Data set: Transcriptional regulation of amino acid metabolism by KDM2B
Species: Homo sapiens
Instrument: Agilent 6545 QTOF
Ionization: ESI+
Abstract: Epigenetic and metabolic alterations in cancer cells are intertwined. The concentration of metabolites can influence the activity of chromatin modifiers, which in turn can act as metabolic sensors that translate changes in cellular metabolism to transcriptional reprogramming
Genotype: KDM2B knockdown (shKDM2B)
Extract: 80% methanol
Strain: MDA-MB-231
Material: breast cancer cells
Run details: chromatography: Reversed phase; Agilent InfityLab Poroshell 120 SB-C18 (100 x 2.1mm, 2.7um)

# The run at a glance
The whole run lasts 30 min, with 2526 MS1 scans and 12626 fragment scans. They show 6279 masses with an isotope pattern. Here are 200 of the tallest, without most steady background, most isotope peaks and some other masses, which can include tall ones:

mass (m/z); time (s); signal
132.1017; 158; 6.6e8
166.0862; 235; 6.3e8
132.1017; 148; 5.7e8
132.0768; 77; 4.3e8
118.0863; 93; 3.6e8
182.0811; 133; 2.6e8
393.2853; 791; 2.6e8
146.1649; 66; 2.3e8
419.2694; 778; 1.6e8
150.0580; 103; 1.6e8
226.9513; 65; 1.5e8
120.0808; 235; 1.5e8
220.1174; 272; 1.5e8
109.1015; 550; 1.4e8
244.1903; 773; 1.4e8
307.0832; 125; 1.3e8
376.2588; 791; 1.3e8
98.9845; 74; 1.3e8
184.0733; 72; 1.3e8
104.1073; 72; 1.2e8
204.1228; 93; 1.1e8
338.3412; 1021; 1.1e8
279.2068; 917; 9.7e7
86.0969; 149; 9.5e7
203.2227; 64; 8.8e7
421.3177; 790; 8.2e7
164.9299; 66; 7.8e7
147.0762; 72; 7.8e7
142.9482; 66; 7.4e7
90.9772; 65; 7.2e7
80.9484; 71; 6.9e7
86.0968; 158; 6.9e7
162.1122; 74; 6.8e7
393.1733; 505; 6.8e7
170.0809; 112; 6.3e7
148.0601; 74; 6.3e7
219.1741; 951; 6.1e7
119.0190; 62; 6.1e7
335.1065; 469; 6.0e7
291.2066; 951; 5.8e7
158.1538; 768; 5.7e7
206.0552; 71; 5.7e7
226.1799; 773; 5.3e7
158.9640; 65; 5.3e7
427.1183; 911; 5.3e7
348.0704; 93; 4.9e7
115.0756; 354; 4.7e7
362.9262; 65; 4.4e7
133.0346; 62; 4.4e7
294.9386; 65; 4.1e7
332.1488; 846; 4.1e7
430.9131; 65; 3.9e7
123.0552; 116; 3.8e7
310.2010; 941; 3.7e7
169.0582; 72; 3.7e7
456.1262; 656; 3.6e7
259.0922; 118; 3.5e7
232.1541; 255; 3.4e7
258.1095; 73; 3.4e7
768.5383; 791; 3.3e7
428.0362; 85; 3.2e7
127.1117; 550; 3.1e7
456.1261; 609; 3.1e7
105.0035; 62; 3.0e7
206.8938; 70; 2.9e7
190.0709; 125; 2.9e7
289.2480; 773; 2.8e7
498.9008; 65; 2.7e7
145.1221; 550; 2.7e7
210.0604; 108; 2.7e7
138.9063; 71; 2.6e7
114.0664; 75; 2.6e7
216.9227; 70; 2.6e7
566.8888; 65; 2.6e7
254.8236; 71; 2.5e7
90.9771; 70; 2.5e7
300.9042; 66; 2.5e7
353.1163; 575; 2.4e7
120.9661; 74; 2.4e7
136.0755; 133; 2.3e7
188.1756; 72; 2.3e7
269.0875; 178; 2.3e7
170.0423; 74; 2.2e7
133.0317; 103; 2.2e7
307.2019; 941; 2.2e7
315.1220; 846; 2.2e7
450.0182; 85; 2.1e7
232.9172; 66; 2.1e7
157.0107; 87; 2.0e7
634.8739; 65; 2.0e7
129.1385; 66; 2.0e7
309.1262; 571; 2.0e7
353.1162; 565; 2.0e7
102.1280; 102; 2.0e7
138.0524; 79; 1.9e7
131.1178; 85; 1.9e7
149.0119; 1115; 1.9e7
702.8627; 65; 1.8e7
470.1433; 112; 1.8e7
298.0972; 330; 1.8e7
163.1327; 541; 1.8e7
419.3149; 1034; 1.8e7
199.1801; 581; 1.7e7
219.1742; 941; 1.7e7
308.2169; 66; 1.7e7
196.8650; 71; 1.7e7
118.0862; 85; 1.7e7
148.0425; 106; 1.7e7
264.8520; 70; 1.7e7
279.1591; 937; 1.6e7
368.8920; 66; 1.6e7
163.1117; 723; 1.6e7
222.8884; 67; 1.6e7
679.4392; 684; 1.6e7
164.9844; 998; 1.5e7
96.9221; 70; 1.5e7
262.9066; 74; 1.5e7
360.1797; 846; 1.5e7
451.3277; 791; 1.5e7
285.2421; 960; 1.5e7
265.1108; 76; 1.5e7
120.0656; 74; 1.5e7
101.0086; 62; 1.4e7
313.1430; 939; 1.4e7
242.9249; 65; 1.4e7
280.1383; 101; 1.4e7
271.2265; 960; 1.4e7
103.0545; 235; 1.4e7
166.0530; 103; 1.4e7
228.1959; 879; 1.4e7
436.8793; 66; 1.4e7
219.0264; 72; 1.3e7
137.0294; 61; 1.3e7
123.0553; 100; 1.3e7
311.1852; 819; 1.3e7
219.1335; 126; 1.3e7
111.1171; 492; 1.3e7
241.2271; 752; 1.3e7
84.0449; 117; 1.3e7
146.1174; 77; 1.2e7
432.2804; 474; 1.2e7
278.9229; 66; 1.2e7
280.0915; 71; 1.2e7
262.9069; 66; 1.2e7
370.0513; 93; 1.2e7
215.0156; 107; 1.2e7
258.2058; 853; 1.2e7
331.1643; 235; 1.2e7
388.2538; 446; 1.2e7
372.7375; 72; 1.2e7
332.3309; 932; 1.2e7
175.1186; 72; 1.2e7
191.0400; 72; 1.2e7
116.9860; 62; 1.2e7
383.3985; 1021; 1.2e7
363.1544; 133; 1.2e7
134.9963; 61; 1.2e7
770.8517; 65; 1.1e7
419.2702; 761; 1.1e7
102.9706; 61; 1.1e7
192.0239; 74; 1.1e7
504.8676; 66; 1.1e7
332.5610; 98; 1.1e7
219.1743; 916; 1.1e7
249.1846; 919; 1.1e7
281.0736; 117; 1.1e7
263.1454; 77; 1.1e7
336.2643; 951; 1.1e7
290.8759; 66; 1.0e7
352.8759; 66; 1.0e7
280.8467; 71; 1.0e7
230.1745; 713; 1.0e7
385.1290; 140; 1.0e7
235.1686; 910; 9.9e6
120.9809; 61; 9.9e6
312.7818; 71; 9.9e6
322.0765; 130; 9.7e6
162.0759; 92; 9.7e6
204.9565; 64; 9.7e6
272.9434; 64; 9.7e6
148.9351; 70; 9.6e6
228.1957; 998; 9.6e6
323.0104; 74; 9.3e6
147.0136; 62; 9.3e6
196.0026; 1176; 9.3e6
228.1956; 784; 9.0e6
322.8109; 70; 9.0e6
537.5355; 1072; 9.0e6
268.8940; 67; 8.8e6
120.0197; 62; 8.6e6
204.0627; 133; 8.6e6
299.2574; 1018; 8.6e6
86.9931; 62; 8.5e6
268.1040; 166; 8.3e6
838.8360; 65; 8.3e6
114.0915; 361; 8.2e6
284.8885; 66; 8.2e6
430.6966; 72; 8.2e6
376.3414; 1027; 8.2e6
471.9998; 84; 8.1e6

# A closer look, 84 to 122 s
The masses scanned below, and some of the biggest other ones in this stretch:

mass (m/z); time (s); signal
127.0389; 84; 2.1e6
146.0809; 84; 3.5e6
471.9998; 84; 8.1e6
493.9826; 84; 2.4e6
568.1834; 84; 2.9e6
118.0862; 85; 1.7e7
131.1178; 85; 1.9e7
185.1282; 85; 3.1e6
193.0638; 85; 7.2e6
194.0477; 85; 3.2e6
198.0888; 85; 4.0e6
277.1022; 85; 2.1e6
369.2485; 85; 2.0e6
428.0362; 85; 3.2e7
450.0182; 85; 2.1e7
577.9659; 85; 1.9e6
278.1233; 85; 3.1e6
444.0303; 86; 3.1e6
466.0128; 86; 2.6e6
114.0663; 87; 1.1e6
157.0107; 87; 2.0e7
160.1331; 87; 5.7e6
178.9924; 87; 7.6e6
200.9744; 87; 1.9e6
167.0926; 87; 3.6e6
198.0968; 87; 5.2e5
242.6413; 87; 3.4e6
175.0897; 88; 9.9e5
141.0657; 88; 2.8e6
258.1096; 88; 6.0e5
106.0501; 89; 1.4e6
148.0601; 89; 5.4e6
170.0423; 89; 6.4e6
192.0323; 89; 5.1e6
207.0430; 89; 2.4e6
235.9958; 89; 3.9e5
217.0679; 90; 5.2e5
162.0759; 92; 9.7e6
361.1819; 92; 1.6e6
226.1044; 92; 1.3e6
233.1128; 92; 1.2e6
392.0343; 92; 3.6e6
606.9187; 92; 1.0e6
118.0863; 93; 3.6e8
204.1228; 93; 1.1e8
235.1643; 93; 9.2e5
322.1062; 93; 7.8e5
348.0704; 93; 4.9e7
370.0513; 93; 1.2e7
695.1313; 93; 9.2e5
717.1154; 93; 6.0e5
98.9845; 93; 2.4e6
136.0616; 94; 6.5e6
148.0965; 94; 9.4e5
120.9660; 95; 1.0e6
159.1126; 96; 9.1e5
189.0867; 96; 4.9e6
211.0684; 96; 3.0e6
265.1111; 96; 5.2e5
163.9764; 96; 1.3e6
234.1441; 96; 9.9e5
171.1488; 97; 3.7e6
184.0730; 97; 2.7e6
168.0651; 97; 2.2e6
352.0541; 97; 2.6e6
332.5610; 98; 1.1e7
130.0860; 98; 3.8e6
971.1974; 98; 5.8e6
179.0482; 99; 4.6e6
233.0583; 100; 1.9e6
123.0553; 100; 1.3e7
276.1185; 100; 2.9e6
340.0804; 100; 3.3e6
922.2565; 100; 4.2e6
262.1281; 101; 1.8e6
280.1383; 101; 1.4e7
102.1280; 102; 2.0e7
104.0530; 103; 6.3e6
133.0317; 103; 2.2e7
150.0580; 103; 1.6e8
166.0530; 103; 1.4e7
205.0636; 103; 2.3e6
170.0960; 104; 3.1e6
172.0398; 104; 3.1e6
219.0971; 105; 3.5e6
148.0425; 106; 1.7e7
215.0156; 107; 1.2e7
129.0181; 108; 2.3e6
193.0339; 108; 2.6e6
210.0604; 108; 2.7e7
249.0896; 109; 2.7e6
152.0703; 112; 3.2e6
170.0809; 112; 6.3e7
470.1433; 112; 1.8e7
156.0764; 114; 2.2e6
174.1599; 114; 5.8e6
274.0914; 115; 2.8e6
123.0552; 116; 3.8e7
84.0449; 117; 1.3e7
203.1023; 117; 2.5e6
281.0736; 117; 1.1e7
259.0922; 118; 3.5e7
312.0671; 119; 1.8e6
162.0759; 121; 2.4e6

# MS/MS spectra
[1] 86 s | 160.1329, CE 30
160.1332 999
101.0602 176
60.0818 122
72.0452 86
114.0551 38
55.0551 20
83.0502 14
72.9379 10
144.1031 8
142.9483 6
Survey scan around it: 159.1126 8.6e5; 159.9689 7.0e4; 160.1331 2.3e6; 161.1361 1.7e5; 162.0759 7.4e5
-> The ion is C8H18NO2+. Estimated probability 1.00.
Fragment ions: 55.0551 C4H7+; 60.0818 C3H10N+; 72.0452 C3H6NO+ (loss of C5H12O); 83.0502 C5H7O+; 101.0602 C5H9O2+ (loss of C3H9N); 144.1031 C7H14NO2+ (loss of CH4); 160.1332 C8H18NO2+ (precursor)

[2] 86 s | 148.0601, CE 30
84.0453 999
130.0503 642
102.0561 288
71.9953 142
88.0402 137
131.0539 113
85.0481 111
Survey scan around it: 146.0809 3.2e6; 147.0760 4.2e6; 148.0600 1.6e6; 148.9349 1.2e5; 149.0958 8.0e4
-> [M+H]+ of glutamic acid (C5H9NO4); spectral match. NC(CCC(=O)O)C(=O)O.
Fragment ions: 84.0453 C4H6NO+ (loss of CH2O2 + H2O); 102.0561 C4H8NO2+ (loss of CH2O2); 130.0503 C5H8NO3+ (loss of H2O)

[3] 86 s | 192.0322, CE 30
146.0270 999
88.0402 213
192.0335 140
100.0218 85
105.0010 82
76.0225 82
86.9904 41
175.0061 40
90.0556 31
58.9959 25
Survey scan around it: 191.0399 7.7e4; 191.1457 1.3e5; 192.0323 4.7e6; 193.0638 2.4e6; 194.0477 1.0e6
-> Ion C6H10NO4S+, likely [M+H]+ of C6H9NO4S; structure open. Estimated probability 0.99. Likely class: Carboxylic acids and derivatives.
Fragment ions: 76.0225 C2H6NS+; 86.9904 C3H3OS+; 88.0402 C3H6NO2+; 100.0218 C4H6NS+ (loss of C2H4O4); 105.0010 C3H5O2S+ (loss of C3H5NO2); 146.0270 C5H8NO2S+ (loss of CH2O2); 192.0335 C6H10NO4S+ (precursor)
Ranked candidates for C6H9NO4S [M+H]+: 2-methyl-1,3-thiazolidine-2,4-dicarboxylic acid, CC1(C(=O)O)NC(C(=O)O)CS1: 0.50; 2-(carboxymethyl)-1,3-thiazolidine-4-carboxylic acid, O=C(O)CC1NC(C(=O)O)CS1: 0.08; 2-methyl-1,3-thiazolidine-2,5-dicarboxylic acid, CC1(C(=O)O)NCC(C(=O)O)S1: 0.05; thiomorpholine-3,5-dicarboxylic acid, O=C(O)C1CSCC(C(=O)O)N1: 0.04; other: 0.33

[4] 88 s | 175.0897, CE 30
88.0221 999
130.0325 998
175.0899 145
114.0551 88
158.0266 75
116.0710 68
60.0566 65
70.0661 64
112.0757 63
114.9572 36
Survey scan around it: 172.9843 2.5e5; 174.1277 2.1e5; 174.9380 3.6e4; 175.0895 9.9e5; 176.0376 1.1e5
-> Ion C7H15N2OS+, likely [M+H]+ of C7H14N2OS; structure open. Estimated probability 0.87.
Fragment ions: 70.0661 C4H8N+; 88.0221 C3H6NS+ (loss of C4H9NO); 112.0757 C6H10NO+ (loss of CH5NS); 130.0325 C5H8NOS+ (loss of C2H7N); 175.0899 C7H15N2OS+ (precursor)
Ranked candidates for C7H14N2OS [M+H]+: N,N-dimethylmorpholine-4-carbothioamide, CN(C)C(=S)N1CCOCC1: 0.36; other: 0.64

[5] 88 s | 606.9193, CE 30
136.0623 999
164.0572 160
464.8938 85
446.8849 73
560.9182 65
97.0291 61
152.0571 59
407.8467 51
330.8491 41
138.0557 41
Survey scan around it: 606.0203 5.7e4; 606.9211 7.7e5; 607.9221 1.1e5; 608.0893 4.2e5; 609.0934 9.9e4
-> By mass alone: 164.0572 C6H6N5O+, 136.0623 C5H6N5+, 97.0291 C5H5O2+. Possible markers: 136.0623 (protonated adenine). Formula: undetermined. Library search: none.

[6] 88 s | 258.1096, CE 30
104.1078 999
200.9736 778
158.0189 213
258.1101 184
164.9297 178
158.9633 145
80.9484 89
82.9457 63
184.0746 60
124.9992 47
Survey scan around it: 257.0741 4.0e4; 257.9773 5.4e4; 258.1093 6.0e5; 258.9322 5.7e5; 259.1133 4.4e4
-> The ion is C8H21NO6P+. Some main peaks are unassigned, so the spectrum may be mixed.

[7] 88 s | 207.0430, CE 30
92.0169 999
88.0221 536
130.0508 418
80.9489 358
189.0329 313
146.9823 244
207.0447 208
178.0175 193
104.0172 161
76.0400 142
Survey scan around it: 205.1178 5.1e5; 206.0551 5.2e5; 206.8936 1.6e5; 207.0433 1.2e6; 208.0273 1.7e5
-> The ion is C6H11N2O4S+. Estimated probability 0.96.
Fragment ions: 76.0400 C2H6NO2+; 88.0221 C3H6NS+; 92.0169 C2H6NOS+; 104.0172 C3H6NOS+; 130.0508 C5H8NO3+ (loss of CH3NOS); 178.0175 C5H8NO4S+ (loss of CH3N); 189.0329 C6H9N2O3S+ (loss of H2O); 207.0447 C6H11N2O4S+ (precursor)

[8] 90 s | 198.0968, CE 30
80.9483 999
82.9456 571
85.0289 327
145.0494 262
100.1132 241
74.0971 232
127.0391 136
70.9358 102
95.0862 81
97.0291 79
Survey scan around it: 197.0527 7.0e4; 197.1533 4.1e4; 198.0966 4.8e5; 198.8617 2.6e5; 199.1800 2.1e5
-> Best ion formula, uncertain: C6H16NO6+. Some main peaks are unassigned, so the spectrum may be mixed.

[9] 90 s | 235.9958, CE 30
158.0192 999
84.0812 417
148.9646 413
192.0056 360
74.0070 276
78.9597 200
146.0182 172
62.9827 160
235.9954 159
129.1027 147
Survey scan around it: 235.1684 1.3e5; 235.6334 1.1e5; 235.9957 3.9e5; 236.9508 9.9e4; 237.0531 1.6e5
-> Comes out with scan 3, and together they fit one molecule, C6H9NO4S, as [M+H]+ there and [M+2Na-H]+ here. Without that clue: Formula: undetermined. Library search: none.

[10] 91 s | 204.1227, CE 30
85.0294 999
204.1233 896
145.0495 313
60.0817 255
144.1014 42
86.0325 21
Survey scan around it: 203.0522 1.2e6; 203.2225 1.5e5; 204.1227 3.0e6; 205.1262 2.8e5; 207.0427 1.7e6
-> The ion is C9H18NO4+. Estimated probability 1.00. Likely class: Carboxylic acids and derivatives.
Fragment ions: 60.0817 C3H10N+; 85.0294 C4H5O2+; 145.0495 C6H9O4+ (loss of C3H9N); 204.1233 C9H18NO4+ (precursor)

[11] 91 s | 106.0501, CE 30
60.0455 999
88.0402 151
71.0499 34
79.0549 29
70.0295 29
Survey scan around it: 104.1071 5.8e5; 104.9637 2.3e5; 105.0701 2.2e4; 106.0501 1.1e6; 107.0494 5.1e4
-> Likely SERINE, NC(CO)C(=O)O (C3H7NO3, [M+H]+). Estimated probability 0.77. Likely class: Carboxylic acids and derivatives. This scan alone may not settle the call.
Fragment ions: 60.0455 C2H6NO+ (loss of CH2O2); 88.0402 C3H6NO2+ (loss of H2O)
Ranked candidates for C3H7NO3 [M+H]+: SERINE, NC(CO)C(=O)O: 0.77; other: 0.23

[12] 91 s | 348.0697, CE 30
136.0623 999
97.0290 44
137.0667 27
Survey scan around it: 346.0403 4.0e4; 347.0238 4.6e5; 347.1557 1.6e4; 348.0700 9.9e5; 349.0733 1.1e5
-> Likely adenosine 5'-monophosphate, Nc1ncnc2c1ncn2C1OC(COP(=O)(O)O)C(O)C1O (C10H14N5O7P, [M+H]+). Estimated probability 0.79. Likely class: Purine nucleotides.
Fragment ions: 97.0290 C5H5O2+; 136.0623 C5H6N5+ protonated adenine
Ranked candidates for C10H14N5O7P [M+H]+: adenosine 5'-monophosphate, Nc1ncnc2c1ncn2C1OC(COP(=O)(O)O)C(O)C1O: 0.79; 2'-Adenylic acid, Nc1ncnc2c1ncn2C1OC(CO)C(O)C1OP(=O)(O)O: 0.05; 3'-AMP, Nc1ncnc2c1ncn2C1OC(CO)C(OP(=O)(O)O)C1O: 0.04; 7-(5-O-phosphono-ribofuranosyl)-7H-purin-2-amine, N=c1nc2ncn(C3OC(COP(=O)(O)O)C(O)C3O)c2c[nH]1: 0.03; other: 0.09

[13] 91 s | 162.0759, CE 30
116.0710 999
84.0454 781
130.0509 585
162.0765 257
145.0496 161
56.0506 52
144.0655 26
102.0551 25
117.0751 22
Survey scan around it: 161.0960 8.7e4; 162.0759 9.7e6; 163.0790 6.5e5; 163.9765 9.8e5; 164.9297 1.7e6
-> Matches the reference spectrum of Glutamic acid gamma methyl ester. Formula C6H11NO4, ion [M+H]+, structure COC(=O)CCC(N)C(=O)O.
Fragment ions: 56.0506 C3H6N+; 84.0454 C4H6NO+ (loss of C2H6O3); 102.0551 C4H8NO2+ (*CCC(N)C(=O)O); 116.0710 C5H10NO2+ (loss of CH2O2); 130.0509 C5H8NO3+ (loss of CH4O); 144.0655 C6H10NO3+ (loss of H2O); 145.0496 C6H9O4+ (loss of NH3); 162.0765 C6H12NO4+ (precursor)

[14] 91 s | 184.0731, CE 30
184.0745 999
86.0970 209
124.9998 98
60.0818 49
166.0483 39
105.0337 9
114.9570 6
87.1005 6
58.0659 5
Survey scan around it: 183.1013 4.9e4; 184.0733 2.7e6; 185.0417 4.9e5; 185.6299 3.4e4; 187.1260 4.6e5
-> Best structure, with high confidence: Phosphocholine, C[N+](C)(C)CCOP(=O)([O-])O (C5H15NO4P, [M]+). Estimated probability 0.94.
Fragment ions: 60.0818 C3H10N+ protonated trimethylamine; 86.0970 C5H12N+ (loss of H3PO4); 124.9998 C2H6O4P+ (loss of C3H9N); 184.0745 C5H15NO4P+ (precursor)
Ranked candidates for C5H14NO4P [M]+: Phosphocholine, C[N+](C)(C)CCOP(=O)([O-])O: 0.94; other: 0.06

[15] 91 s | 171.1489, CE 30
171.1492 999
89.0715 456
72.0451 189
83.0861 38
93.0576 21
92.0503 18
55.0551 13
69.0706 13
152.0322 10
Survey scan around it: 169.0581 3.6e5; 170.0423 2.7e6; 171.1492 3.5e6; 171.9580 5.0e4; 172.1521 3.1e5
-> Tentatively 3-Cyclohexyl-1,1-dimethylurea, CN(C)C(=O)NC1CCCCC1 (C9H18N2O, [M+H]+). Estimated probability 0.66.
Fragment ions: 72.0451 C3H6NO+ (loss of C6H13N); 83.0861 C6H11+ (loss of C3H8N2O); 89.0715 C3H9N2O+ (loss of C6H10); 171.1492 C9H19N2O+ (precursor)
Ranked candidates for C9H18N2O [M+H]+: 3-Cyclohexyl-1,1-dimethylurea, CN(C)C(=O)NC1CCCCC1: 0.66; other: 0.34

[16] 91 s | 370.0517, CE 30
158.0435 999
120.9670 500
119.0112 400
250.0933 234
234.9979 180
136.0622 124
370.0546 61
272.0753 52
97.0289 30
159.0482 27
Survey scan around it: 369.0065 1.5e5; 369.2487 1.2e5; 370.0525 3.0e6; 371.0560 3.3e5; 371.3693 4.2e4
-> Appears at about the same time as scan 12, and together they fit one molecule, C10H14N5O7P, as [M+H]+ there and [M+Na]+ here. Putatively adenosine 5'-monophosphate (C10H14N5O7P, [M+Na]+): c1nc2c(N)ncnc2n1C1OC(COP(=O)(O)O)C(O)C1O.
Fragment ions: 97.0289 C5H5O2+; 119.0112 C5H4NaO2+; 136.0622 C5H6N5+ protonated adenine; 370.0546 C10H14N5NaO7P+ (precursor)

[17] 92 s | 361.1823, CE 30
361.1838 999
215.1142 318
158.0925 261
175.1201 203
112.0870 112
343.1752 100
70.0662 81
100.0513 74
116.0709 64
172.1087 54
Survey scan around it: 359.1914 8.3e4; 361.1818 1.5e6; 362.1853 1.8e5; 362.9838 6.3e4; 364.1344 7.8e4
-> Ion C13H25N6O6+, likely [M+H]+ of C13H24N6O6; structure open. Estimated probability 0.92. Likely class: Polypeptides.
Fragment ions: 70.0662 C4H8N+; 100.0513 C3H6N3O+; 112.0870 C5H10N3+; 116.0709 C5H10NO2+; 158.0925 C6H12N3O2+; 172.1087 C7H14N3O2+; 175.1201 C6H15N4O2+; 215.1142 C8H15N4O3+; 361.1838 C13H25N6O6+ (precursor)

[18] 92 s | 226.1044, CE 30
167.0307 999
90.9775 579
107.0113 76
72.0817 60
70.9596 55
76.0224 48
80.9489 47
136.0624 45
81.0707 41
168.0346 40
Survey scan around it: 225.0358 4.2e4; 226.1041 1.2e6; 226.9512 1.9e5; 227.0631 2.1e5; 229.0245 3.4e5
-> Best ion formula, uncertain: C9H17NNaO4+.

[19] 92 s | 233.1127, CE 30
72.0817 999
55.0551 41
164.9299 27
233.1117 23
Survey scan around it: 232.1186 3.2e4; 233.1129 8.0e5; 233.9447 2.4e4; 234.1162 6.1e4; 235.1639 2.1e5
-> Likely H-val-asp-oh, CC(C)C(N)C(=O)NC(CC(=O)O)C(=O)O or a close isomer (C9H16N2O5, [M+H]+). Estimated probability 0.72. Likely class: Carboxylic acids and derivatives.
Fragment ions: 55.0551 C4H7+; 72.0817 C4H10N+; 233.1117 C9H17N2O5+ (precursor)

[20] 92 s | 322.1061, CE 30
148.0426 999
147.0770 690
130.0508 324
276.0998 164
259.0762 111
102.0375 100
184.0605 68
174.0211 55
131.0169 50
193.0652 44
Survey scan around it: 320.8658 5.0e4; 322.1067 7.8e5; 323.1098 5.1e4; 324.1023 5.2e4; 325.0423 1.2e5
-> Ion C11H20N3O6S+, likely [M+H]+ of C11H19N3O6S; structure open. Estimated probability 0.99.
Fragment ions: 102.0375 C4H8NS+; 130.0508 C5H8NO3+; 131.0169 C5H7O2S+; 147.0770 C5H11N2O3+; 148.0426 C5H10NO2S+; 184.0605 C8H10NO4+; 193.0652 C6H13N2O3S+; 259.0762 C10H15N2O4S+ (loss of CH5NO2)
Ranked candidates for C11H19N3O6S [M+H]+: CC(NC(CS)C(=O)O)C(=O)NC(CCC(N)=O)C(=O)O (in silico): 0.13; other: 0.87

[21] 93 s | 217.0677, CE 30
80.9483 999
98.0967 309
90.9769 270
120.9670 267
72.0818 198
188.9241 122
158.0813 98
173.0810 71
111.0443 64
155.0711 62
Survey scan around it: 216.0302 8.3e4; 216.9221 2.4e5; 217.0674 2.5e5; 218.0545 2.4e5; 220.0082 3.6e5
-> Best ion formula, uncertain: C7H14NaO6+. This spectrum alone may not be enough to confirm it. Some main peaks are unassigned, so the spectrum may be mixed.

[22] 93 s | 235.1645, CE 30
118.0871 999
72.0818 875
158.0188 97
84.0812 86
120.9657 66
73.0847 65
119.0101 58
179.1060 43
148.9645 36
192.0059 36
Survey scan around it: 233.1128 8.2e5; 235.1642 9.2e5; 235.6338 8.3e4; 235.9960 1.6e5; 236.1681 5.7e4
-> The ion is C10H23N2O4+. Estimated probability 1.00. Likely class: Carboxylic acids and derivatives.
Fragment ions: 72.0818 C4H10N+; 84.0812 C5H10N+; 118.0871 C5H12NO2+

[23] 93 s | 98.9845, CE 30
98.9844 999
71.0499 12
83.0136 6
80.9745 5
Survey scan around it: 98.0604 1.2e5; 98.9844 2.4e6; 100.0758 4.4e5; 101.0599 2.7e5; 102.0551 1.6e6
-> The ion is H4O4P+. May be an in-source fragment.

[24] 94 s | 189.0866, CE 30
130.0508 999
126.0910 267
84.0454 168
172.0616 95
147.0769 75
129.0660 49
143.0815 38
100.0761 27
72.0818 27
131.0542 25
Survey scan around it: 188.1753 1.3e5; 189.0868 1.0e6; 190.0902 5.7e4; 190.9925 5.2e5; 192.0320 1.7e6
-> Aceglutamide, C7H12N2O4, [M+H]+, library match (level 2). SMILES CC(=O)NC(CCC(N)=O)C(=O)O. Class: Organic acids and derivatives / Carboxylic acids and derivatives.
Fragment ions: 84.0454 C4H6NO+; 129.0660 C5H9N2O2+ (loss of C2H4O2); 130.0508 C5H8NO3+ (loss of C2H5NO); 143.0815 C6H11N2O2+ (loss of CH2O2); 147.0769 C5H11N2O3+ (loss of C2H2O); 172.0616 C7H10NO4+ (loss of NH3)

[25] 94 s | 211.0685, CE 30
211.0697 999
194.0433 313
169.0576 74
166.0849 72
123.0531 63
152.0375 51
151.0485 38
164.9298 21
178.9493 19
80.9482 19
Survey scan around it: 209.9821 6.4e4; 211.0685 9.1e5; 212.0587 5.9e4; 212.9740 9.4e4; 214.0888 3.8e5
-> Elutes with scan 24, and the two masses fit one molecule, C7H12N2O4, as [M+H]+ there and [M+Na]+ here. Best structure, with high confidence: Aceglutamide, CC(=O)NC(CCC(N)=O)C(=O)O (C7H12N2O4, [M+Na]+). Estimated probability 0.94. Likely class: Carboxylic acids and derivatives.
Fragment ions: 123.0531 C4H8N2NaO+ (loss of C3H4O3); 151.0485 C5H8N2NaO2+ (loss of C2H4O2); 194.0433 C7H9NNaO4+ (loss of NH3); 211.0697 C7H12N2NaO4+ (precursor)
Ranked candidates for C7H12N2O4 [M+Na]+: Aceglutamide, CC(=O)NC(CCC(N)=O)C(=O)O: 0.94; other: 0.06

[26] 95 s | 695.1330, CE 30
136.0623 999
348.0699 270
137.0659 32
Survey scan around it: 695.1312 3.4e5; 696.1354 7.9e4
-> Comes out with scan 12, and together they fit one molecule, C10H14N5O7P, as [M+H]+ there and [2M+H]+ here. That would make the ion C20H29N10O14P2+.
Fragment ions: 136.0623 C5H6N5+

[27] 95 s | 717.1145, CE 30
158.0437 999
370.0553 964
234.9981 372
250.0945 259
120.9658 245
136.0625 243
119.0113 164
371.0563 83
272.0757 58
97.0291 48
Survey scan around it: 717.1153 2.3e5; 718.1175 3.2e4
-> Elutes with scan 12, and the two masses fit one molecule, C10H14N5O7P, as [M+H]+ there and [2M+Na]+ here. That would make the ion C20H28N10NaO14P2+.
Fragment ions: 97.0291 C5H5O2+; 136.0625 C5H6N5+

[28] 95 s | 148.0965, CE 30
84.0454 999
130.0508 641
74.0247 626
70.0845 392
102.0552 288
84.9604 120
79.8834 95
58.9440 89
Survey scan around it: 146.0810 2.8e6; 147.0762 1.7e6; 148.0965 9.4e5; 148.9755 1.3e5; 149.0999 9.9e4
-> The ion is C6H14NO3+. Another ion of the same compound would help confirm this. Estimated probability 0.97.
Fragment ions: 74.0247 C2H4NO2+ (loss of C4H10O); 84.0454 C4H6NO+; 102.0552 C4H8NO2+ (loss of C2H6O)

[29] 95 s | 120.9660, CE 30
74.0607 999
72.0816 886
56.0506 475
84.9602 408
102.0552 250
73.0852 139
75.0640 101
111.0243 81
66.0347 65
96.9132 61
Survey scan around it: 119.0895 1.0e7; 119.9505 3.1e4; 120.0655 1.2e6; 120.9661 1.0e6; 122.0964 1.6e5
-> Formula: undetermined. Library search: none.

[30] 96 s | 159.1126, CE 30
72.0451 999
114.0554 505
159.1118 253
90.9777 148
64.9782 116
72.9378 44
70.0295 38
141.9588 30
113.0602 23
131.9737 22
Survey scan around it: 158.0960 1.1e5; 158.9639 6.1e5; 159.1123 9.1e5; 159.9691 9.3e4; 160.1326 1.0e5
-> Tentatively N,N-dimethylmorpholine-4-carboxamide, CN(C)C(=O)N1CCOCC1 or a related isomer (C7H14N2O2, [M+H]+). Estimated probability 0.51.
Fragment ions: 72.0451 C3H6NO+ (loss of C4H9NO); 114.0554 C5H8NO2+ (loss of C2H7N); 159.1118 C7H15N2O2+ (precursor)
Ranked candidates for C7H14N2O2 [M+H]+: N,N-dimethylmorpholine-4-carboxamide, CN(C)C(=O)N1CCOCC1: 0.39; other: 0.61

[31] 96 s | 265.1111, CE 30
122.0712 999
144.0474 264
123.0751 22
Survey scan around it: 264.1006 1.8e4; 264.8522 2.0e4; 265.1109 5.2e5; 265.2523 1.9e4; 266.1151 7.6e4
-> The ion is C12H17N4OS+. Estimated probability 1.00. Likely class: Diazines.
Fragment ions: 122.0712 C6H8N3+; 144.0474 C6H10NOS+

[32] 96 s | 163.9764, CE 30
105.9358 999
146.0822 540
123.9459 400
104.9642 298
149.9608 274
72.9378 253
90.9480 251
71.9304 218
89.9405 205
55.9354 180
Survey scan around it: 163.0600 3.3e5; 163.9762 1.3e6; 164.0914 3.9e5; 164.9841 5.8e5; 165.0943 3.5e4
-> Reads as inorganic or metal-containing ion. Estimated probability 0.80.

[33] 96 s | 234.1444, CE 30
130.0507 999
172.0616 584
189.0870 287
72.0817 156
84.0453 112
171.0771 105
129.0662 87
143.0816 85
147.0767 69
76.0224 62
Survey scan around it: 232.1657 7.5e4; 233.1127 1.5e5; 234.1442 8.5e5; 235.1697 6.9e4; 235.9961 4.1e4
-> The ion is C9H20N3O4+. Estimated probability 1.00. Likely class: Carboxylic acids and derivatives.
Fragment ions: 72.0817 C4H10N+; 84.0453 C4H6NO+; 129.0662 C5H9N2O2+; 130.0507 C5H8NO3+; 143.0816 C6H11N2O2+ (loss of C3H9NO2); 147.0767 C5H11N2O3+ (loss of C4H9NO); 171.0771 C7H11N2O3+; 189.0870 C7H13N2O4+ (loss of C2H7N)

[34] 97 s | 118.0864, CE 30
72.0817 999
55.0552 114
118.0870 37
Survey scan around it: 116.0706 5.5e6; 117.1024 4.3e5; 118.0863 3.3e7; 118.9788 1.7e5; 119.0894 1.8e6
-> The ion is C5H12NO2+. Estimated probability 1.00. Likely class: Carboxylic acids and derivatives. May be an in-source fragment.
Fragment ions: 55.0552 C4H7+ (loss of CH5NO2); 72.0817 C4H10N+ (loss of CH2O2); 118.0870 C5H12NO2+ (precursor)

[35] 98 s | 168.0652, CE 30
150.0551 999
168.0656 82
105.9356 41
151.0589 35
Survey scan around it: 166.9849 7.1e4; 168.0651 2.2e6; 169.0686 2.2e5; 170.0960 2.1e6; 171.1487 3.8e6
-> Ion C8H10NO3+, likely [M+H]+ of C8H9NO3; structure open. Estimated probability 0.96.
Fragment ions: 150.0551 C8H8NO2+ (loss of H2O); 168.0656 C8H10NO3+ (precursor)
Ranked candidates for C8H9NO3 [M+H]+: Pyridoxal, Cc1ncc(CO)c(C=O)c1O: 0.28; 2-amino-4-methoxybenzoic acid, COc1ccc(C(=O)O)c(N)c1: 0.05; 4-Methyl-3-hydroxyanthranilic acid, Cc1ccc(C(=O)O)c(N)c1O: 0.04; 2-Amino-3-methoxybenzoic acid, COc1cccc(C(=O)O)c1N: 0.04; other: 0.59

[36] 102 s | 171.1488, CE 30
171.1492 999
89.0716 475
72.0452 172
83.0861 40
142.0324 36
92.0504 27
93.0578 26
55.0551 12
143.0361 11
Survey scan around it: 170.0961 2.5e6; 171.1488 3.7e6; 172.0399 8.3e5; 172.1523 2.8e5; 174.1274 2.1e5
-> The ion is C9H19N2O+. Estimated probability 1.00.
Fragment ions: 72.0452 C3H6NO+ (loss of C6H13N); 83.0861 C6H11+ (loss of C3H8N2O); 89.0716 C3H9N2O+ (loss of C6H10); 92.0504 C6H6N+; 171.1492 C9H19N2O+ (precursor)

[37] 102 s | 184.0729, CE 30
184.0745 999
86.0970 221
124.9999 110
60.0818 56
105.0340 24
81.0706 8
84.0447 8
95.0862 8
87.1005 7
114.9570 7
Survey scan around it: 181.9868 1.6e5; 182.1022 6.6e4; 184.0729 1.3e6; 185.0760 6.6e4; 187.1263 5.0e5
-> Best structure, with high confidence: Phosphocholine, C[N+](C)(C)CCOP(=O)([O-])O (C5H15NO4P, [M]+). Estimated probability 0.94.
Fragment ions: 60.0818 C3H10N+ protonated trimethylamine; 86.0970 C5H12N+ (loss of H3PO4); 124.9999 C2H6O4P+ (loss of C3H9N); 184.0745 C5H15NO4P+ (precursor)
Ranked candidates for C5H14NO4P [M]+: Phosphocholine, C[N+](C)(C)CCOP(=O)([O-])O: 0.94; other: 0.06

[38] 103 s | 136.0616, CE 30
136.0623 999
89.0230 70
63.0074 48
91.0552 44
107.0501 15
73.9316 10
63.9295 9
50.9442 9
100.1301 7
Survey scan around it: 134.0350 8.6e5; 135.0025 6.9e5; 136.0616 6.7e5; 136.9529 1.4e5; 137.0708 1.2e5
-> This mass peaks at the same time as that of scan 12, which has this ion among its fragments, so it may be a piece broken off in the ion source. From this scan alone: The ion is C5H6N5+.

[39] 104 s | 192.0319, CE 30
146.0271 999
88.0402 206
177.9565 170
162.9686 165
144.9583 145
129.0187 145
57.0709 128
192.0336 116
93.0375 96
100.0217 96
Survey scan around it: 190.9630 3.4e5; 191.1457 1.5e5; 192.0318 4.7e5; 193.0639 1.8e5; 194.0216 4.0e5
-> Ion C6H10NO4S+, likely [M+H]+ of C6H9NO4S; structure open. Estimated probability 0.95. Likely class: Carboxylic acids and derivatives.
Fragment ions: 57.0709 C4H9+; 88.0402 C3H6NO2+; 93.0375 C3H9OS+ (loss of C3HNO3); 100.0217 C4H6NS+ (loss of C2H4O4); 129.0187 C5H5O4+ (loss of CH5NS); 146.0271 C5H8NO2S+ (loss of CH2O2); 192.0336 C6H10NO4S+ (precursor)
Ranked candidates for C6H9NO4S [M+H]+: 2-methyl-1,3-thiazolidine-2,4-dicarboxylic acid, CC1(C(=O)O)NC(C(=O)O)CS1: 0.29; thiomorpholine-3,5-dicarboxylic acid, O=C(O)C1CSCC(C(=O)O)N1: 0.06; 2-(carboxymethyl)-1,3-thiazolidine-4-carboxylic acid, O=C(O)CC1NC(C(=O)O)CS1: 0.06; other: 0.59

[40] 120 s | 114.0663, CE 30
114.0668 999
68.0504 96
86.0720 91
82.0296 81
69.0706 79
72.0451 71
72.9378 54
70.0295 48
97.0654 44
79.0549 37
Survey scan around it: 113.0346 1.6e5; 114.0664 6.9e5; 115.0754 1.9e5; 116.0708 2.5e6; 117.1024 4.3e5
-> Best ion formula, uncertain: C4H8N3O+.

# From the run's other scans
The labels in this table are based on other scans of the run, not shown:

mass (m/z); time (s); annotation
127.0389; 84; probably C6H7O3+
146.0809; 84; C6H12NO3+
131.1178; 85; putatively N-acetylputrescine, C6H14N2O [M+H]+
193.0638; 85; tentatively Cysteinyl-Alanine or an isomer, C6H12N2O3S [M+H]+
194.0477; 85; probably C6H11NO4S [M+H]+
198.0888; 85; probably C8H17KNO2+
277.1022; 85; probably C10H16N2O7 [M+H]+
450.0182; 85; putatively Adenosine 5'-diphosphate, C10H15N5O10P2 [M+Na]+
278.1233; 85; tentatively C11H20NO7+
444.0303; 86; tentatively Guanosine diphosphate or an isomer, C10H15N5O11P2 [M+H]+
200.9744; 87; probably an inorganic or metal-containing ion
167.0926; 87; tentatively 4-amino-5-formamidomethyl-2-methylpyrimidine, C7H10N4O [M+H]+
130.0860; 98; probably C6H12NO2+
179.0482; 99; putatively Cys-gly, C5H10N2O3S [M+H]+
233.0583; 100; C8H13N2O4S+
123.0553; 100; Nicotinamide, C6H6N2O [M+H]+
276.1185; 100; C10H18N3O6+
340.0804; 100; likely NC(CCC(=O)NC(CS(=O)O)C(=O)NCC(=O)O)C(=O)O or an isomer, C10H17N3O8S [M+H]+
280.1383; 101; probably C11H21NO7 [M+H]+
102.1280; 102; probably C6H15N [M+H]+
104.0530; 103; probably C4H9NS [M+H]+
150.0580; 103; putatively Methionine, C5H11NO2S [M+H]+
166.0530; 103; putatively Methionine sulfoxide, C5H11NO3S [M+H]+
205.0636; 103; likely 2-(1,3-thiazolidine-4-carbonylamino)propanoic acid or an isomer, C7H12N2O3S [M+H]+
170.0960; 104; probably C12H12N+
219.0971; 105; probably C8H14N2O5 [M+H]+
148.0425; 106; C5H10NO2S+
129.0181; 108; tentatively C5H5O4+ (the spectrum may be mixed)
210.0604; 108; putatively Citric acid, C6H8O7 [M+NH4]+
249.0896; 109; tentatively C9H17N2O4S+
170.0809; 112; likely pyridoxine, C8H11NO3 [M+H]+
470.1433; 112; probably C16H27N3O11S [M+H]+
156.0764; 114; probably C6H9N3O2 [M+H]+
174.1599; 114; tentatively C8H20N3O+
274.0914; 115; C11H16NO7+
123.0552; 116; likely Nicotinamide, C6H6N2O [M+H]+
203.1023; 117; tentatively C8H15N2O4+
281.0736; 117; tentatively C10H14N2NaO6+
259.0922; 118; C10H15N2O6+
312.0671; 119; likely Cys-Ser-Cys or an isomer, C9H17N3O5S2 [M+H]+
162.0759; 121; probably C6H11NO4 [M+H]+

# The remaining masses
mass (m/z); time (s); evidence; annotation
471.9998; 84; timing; probably [M+2Na-H]+ of the molecule that gives 450.0182 (putatively Adenosine 5'-diphosphate)
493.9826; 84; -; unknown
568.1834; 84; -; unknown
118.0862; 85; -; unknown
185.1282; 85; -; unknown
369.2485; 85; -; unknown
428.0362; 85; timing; probably [M+H]+ of the molecule that gives 450.0182 (putatively Adenosine 5'-diphosphate)
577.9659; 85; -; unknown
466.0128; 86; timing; probably [M+Na]+ of the molecule that gives 444.0303 (tentatively Guanosine diphosphate or an isomer)
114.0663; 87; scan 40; tentatively C4H8N3O+
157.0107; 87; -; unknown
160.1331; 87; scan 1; C8H18NO2+
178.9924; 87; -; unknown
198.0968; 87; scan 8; tentatively C6H16NO6+ (the spectrum may be mixed)
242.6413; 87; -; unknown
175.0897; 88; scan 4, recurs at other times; probably C7H14N2OS [M+H]+ (perhaps background, or a peak's tail)
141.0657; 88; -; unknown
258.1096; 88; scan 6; probably C8H21NO6P+ (the spectrum may be mixed)
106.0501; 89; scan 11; likely SERINE, C3H7NO3 [M+H]+
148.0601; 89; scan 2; putatively glutamic acid, C5H9NO4 [M+H]+
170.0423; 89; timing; probably [M+Na]+ of the molecule that gives 148.0601 (putatively glutamic acid)
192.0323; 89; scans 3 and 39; probably C6H9NO4S [M+H]+
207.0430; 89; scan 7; C6H11N2O4S+
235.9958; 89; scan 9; unknown
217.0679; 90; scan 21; tentatively C7H14NaO6+ (the spectrum may be mixed)
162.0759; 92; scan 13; putatively Glutamic acid gamma methyl ester, C6H11NO4 [M+H]+
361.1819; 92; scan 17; probably C13H24N6O6 [M+H]+
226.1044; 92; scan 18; tentatively C9H17NNaO4+
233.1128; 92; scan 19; likely H-val-asp-oh or an isomer, C9H16N2O5 [M+H]+
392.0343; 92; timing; probably [M+2Na-H]+ of the molecule that gives 348.0704 (likely adenosine 5'-monophosphate)
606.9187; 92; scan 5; unknown
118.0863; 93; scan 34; C5H12NO2+
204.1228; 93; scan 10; C9H18NO4+
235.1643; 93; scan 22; C10H23N2O4+
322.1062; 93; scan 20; probably C11H19N3O6S [M+H]+
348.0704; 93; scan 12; likely adenosine 5'-monophosphate, C10H14N5O7P [M+H]+
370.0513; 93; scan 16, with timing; probably [M+Na]+ of the molecule that gives 348.0704 (likely adenosine 5'-monophosphate)
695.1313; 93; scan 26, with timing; probably [2M+H]+ of the molecule that gives 348.0704 (likely adenosine 5'-monophosphate)
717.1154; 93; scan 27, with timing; probably [2M+Na]+ of the molecule that gives 348.0704 (likely adenosine 5'-monophosphate)
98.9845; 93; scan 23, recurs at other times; probably H4O4P+ (perhaps background, or a peak's tail)
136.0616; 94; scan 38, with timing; C5H6N5+, probably an in-source fragment of the molecule that gives 348.0704 (likely adenosine 5'-monophosphate)
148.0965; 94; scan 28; probably C6H14NO3+
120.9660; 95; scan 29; unknown
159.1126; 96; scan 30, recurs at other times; tentatively N,N-dimethylmorpholine-4-carboxamide or an isomer, C7H14N2O2 [M+H]+ (perhaps background, or a peak's tail)
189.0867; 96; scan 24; putatively Aceglutamide, C7H12N2O4 [M+H]+
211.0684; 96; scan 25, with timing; probably [M+Na]+ of the molecule that gives 189.0867 (putatively Aceglutamide)
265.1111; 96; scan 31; C12H17N4OS+
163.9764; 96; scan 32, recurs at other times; probably an inorganic or metal-containing ion (perhaps background, or a peak's tail)
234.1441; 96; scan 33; C9H20N3O4+
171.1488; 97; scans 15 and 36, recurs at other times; tentatively 3-Cyclohexyl-1,1-dimethylurea, C9H18N2O [M+H]+ (perhaps background, or a peak's tail)
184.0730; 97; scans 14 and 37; Phosphocholine, C5H15NO4P [M]+
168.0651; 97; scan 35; probably C8H9NO3 [M+H]+
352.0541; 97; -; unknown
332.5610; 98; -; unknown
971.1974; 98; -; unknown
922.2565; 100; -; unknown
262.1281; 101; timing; probably [M+H-H2O]+ of the molecule that gives 280.1383 (C11H21NO7)
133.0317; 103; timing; probably [M+H-NH3]+ of the molecule that gives 150.0580 (putatively Methionine)
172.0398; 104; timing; probably [M+Na]+ of the molecule that gives 150.0580 (putatively Methionine)
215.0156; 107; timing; probably [M+Na]+ of the molecule that gives 210.0604 (putatively Citric acid)
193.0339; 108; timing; probably [M+H]+ of the molecule that gives 210.0604 (putatively Citric acid)
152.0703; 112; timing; probably [M+H-H2O]+ of the molecule that gives 170.0809 (likely pyridoxine)
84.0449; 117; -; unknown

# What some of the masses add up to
- At 85 s, 3 masses probably come from one molecule, putatively Adenosine 5'-diphosphate (C10H15N5O10P2): 450.0182 [M+Na]+, 428.0362 [M+H]+ and 471.9998 [M+2Na-H]+.
- At 86 s, 2 masses probably come from one molecule, tentatively Guanosine diphosphate or an isomer (C10H15N5O11P2): 444.0303 [M+H]+ and 466.0128 [M+Na]+.
- At 89 s, 2 masses probably come from one molecule, putatively glutamic acid (C5H9NO4): 148.0601 [M+H]+ and 170.0423 [M+Na]+.
- At 93 s, 6 masses probably come from one molecule, likely adenosine 5'-monophosphate (C10H14N5O7P): 348.0704 [M+H]+, 370.0513 [M+Na]+, 392.0343 [M+2Na-H]+, 695.1313 [2M+H]+, 717.1154 [2M+Na]+ and 136.0616 fragment.
- At 96 s, 2 masses probably come from one molecule, putatively Aceglutamide (C7H12N2O4): 189.0867 [M+H]+ and 211.0684 [M+Na]+.
- At 101 s, 2 masses probably come from one molecule, C11H21NO7: 280.1383 [M+H]+ and 262.1281 [M+H-H2O]+.
- At 103 s, 3 masses probably come from one molecule, putatively Methionine (C5H11NO2S): 150.0580 [M+H]+, 172.0398 [M+Na]+ and 133.0317 [M+H-NH3]+.
- At 108 s, 3 masses probably come from one molecule, putatively Citric acid (C6H8O7): 210.0604 [M+NH4]+, 193.0339 [M+H]+ and 215.0156 [M+Na]+.
- At 112 s, 2 masses probably come from one molecule, likely pyridoxine (C8H11NO3): 170.0809 [M+H]+ and 152.0703 [M+H-H2O]+.